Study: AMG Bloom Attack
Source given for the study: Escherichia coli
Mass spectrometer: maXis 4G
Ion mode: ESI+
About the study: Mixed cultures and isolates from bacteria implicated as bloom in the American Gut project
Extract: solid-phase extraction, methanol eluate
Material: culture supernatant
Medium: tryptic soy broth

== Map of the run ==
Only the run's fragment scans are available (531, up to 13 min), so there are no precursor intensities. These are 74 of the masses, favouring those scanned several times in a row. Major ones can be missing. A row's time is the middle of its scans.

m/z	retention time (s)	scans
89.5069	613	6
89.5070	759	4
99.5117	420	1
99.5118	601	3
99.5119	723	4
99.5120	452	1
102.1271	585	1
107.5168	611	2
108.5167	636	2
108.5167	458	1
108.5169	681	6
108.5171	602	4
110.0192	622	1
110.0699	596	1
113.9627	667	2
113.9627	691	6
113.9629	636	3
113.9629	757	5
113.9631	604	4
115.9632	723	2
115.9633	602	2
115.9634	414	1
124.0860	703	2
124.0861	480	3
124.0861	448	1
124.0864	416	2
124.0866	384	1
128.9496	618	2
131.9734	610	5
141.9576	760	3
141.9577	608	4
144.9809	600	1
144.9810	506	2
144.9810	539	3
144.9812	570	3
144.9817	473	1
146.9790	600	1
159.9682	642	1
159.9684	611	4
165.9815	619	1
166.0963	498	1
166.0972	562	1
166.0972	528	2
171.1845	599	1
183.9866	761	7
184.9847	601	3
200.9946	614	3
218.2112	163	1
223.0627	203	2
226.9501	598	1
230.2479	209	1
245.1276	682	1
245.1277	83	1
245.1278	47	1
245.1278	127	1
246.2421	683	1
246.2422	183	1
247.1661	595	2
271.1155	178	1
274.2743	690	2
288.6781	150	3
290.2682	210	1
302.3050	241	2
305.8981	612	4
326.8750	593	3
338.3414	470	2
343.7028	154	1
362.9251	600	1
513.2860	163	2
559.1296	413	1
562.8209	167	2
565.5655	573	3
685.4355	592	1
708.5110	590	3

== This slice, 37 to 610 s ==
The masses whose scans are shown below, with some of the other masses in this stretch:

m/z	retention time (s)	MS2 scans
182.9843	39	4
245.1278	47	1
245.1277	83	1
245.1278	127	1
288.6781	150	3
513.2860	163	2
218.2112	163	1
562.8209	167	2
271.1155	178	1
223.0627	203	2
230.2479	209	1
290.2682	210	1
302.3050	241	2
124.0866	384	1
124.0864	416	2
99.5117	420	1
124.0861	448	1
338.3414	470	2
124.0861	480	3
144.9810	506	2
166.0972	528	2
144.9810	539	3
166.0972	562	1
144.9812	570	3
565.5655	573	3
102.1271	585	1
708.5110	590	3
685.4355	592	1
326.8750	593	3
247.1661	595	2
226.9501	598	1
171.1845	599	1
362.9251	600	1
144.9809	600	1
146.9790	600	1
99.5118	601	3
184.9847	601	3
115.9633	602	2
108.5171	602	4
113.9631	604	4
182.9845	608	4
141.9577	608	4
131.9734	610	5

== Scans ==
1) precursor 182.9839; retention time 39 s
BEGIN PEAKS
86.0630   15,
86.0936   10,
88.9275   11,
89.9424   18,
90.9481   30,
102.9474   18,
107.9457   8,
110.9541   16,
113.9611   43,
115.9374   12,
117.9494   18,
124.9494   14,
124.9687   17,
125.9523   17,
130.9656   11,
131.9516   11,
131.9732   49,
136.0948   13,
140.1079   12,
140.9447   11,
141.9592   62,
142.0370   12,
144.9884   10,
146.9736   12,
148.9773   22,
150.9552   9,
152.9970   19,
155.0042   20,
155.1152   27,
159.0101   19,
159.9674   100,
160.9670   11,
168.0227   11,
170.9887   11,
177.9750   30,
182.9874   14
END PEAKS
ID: Reads as inorganic or metal-containing ion. A better scan would help confirm this. (p = 0.78)

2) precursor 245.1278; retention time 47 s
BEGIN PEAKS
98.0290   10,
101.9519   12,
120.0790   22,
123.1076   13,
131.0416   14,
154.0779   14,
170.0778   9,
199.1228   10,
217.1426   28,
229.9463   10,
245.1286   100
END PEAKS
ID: Best ion formula, uncertain: C14H17N2O2+.

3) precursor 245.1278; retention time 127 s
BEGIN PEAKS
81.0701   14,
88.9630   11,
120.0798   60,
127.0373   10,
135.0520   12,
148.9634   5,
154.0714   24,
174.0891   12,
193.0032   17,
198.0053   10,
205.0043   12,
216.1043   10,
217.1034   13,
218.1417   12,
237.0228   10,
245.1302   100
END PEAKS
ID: Tentatively cyclo(L-Phe-D-Pro), O=C1NC(Cc2ccccc2)C(=O)N2CCCC12 or a related isomer (C14H16N2O2, [M+H]+).

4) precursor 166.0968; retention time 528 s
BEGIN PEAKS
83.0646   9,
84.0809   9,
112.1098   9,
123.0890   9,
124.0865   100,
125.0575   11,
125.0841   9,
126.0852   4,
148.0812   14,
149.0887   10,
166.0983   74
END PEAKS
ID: Likely formula C8H11N3O ([M+H]+, ion C8H12N3O+). (p = 0.83).
Annotated peaks: 84.0809 = C5H10N+; 124.0865 = C6H10N3+; 166.0983 = C8H12N3O+ precursor
Possible structures for C8H11N3O [M+H]+ (probability): CC(=O)Nc1cc(C)cc(N)n1 (in silico) (4%); CC(=O)Nc1ccc(C)c(N)n1 (in silico) (3%); CC(=O)Nc1nc(N)ccc1C (in silico) (3%); not listed (90%)

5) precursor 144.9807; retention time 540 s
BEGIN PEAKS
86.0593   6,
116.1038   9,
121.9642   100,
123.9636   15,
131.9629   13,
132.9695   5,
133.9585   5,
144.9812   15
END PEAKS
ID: Reads as inorganic or metal-containing ion. (p = 0.80)

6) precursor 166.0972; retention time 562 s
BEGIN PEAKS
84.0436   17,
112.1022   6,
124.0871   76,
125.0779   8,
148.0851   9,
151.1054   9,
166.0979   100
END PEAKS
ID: Likely formula C8H11N3O ([M+H]+, ion C8H12N3O+). (p = 0.89).
Annotated peaks: 84.0436 = C4H6NO+; 124.0871 = C6H10N3+; 148.0851 = C8H10N3+; 166.0979 = C8H12N3O+ precursor
Possible structures for C8H11N3O [M+H]+ (probability): CC(=O)Nc1ccc(C)c(N)n1 (in silico) (8%); CC(=O)Nc1cc(C)cc(N)n1 (in silico) (4%); CC(=O)Nc1nc(N)ccc1C (in silico) (3%); not listed (85%)

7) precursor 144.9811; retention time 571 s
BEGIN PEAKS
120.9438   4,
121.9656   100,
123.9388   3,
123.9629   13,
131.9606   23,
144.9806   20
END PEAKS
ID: Reads as inorganic or metal-containing ion. (p = 0.80)

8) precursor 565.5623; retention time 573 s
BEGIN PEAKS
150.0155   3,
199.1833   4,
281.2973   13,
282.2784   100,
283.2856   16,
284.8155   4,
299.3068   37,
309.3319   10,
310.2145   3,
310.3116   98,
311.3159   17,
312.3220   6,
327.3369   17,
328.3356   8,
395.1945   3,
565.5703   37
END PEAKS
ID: [M+H]+ of C36H72N2O2; probably N-[2-(hexadecanoylamino)ethyl]octadecanamide, CCCCCCCCCCCCCCCCCC(=O)NCCNC(=O)CCCCCCCCCCCCCCC or a near isomer. (p = 0.72).
Annotated peaks: 281.2973 = C18H37N2+; 282.2784 = C18H36NO+; 299.3068 = C18H39N2O+; 310.3116 = C20H40NO+; 327.3369 = C20H43N2O+; 565.5703 = C36H73N2O2+ precursor

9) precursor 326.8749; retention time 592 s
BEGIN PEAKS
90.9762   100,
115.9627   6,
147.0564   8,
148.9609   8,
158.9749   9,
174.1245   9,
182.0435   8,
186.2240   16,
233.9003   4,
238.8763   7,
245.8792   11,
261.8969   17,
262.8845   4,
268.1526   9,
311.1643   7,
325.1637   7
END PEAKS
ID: Probably not a sample metabolite as such: salt cluster ion, C2H6O6Cl2Na4K+. A better scan would help confirm this. (p = 0.92)

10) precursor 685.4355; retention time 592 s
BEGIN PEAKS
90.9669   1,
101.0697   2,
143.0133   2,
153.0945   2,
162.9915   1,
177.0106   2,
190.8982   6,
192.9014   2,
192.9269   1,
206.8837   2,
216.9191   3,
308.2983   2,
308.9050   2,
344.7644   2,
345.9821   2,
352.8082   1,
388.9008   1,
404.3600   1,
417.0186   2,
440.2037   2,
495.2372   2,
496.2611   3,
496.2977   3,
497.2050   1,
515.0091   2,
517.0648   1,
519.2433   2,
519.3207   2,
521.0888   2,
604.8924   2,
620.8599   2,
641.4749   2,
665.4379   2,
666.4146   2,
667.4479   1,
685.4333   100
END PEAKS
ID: Best ion formula, uncertain: C42H63NaO4P+. Another ion of the same compound would help confirm this.

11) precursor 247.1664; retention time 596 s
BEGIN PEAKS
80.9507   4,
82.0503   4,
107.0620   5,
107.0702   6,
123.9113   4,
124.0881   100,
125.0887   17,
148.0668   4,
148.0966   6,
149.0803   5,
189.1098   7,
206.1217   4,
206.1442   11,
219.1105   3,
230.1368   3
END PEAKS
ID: Ion formula C12H19N6+; adduct and structure open. A better scan would help confirm this. (p = 0.97).
Annotated peaks: 124.0881 = C6H10N3+; 149.0803 = C7H9N4+

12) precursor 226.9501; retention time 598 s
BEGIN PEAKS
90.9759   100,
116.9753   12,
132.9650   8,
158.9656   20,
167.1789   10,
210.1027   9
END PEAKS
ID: Reads as salt cluster ion. (p = 0.97)

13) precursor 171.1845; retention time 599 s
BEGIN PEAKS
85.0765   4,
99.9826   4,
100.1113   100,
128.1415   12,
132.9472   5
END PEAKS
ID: Likely formula C10H22N2 ([M+H]+, ion C10H23N2+). A better scan would help confirm this. (p = 0.83).
Annotated peaks: 100.1113 = C6H14N+; 128.1415 = C8H18N+

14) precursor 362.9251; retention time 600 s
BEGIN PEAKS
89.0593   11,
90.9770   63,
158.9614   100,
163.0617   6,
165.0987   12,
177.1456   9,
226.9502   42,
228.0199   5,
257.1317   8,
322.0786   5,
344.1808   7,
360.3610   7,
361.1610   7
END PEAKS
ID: Reads as salt cluster ion. (p = 0.80)

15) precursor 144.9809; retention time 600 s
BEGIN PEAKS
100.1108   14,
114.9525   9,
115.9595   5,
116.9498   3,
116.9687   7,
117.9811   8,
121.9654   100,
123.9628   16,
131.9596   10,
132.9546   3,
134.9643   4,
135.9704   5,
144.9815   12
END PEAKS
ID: Reads as inorganic or metal-containing ion. A better scan would help confirm this. (p = 0.78)

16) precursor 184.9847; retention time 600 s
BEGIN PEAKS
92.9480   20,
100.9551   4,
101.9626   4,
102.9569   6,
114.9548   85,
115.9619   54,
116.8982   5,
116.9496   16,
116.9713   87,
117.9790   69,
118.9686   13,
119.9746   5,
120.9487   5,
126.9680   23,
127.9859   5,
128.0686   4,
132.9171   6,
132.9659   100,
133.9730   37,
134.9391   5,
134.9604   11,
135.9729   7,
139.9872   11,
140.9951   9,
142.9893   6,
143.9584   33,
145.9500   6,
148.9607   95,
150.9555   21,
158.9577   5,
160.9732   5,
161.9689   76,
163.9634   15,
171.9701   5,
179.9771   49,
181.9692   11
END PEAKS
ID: Reads as inorganic or metal-containing ion. (p = 0.80)

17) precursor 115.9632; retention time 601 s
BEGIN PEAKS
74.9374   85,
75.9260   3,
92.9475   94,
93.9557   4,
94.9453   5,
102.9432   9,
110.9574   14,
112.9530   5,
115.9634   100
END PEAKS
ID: Reads as inorganic or metal-containing ion. (p = 0.80)

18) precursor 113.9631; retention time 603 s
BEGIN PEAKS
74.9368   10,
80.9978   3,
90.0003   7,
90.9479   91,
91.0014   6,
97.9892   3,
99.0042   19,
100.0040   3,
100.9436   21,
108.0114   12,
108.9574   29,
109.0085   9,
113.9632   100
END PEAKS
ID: Reads as inorganic or metal-containing ion. (p = 0.80)

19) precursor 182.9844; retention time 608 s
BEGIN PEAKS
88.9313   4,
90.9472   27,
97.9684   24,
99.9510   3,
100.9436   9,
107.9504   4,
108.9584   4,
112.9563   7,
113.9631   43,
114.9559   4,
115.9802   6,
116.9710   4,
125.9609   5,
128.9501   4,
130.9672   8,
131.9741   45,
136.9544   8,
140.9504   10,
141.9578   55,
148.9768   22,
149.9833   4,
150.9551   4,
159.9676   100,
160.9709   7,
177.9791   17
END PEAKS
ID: Reads as inorganic or metal-containing ion. (p = 0.80)

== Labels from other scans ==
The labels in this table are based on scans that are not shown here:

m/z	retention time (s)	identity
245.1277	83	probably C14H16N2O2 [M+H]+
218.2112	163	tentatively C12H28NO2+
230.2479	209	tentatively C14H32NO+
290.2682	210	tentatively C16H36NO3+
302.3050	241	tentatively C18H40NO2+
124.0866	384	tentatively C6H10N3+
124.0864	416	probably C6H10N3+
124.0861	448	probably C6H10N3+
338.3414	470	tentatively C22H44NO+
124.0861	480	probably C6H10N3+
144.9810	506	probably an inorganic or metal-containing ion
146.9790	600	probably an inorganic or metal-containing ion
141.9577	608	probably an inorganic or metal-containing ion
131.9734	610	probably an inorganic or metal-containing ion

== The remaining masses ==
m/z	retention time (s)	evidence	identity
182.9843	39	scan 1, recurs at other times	probably an inorganic or metal-containing ion (perhaps background, or a peak's tail)
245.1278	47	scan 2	tentatively C14H17N2O2+
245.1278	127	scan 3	tentatively cyclo(L-Phe-D-Pro) or an isomer, C14H16N2O2 [M+H]+
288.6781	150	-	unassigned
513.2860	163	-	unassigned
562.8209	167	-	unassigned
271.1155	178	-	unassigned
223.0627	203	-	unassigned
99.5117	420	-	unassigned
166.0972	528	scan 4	probably C8H11N3O [M+H]+
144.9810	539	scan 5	probably an inorganic or metal-containing ion
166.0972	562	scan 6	probably C8H11N3O [M+H]+
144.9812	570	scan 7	probably an inorganic or metal-containing ion
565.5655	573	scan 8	likely N-[2-(hexadecanoylamino)ethyl]octadecanamide or an isomer, C36H72N2O2 [M+H]+, usually a lab contaminant
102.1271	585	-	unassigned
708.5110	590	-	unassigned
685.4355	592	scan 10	tentatively C42H63NaO4P+
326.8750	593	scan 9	probably a salt cluster ion
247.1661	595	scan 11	probably C12H19N6+
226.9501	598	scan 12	probably a salt cluster ion
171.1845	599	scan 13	probably C10H22N2 [M+H]+
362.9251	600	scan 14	probably a salt cluster ion
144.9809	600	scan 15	probably an inorganic or metal-containing ion
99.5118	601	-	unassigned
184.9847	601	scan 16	probably an inorganic or metal-containing ion
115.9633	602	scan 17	probably an inorganic or metal-containing ion
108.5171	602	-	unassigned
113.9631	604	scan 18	probably an inorganic or metal-containing ion
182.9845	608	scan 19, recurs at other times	probably an inorganic or metal-containing ion (perhaps background, or a peak's tail)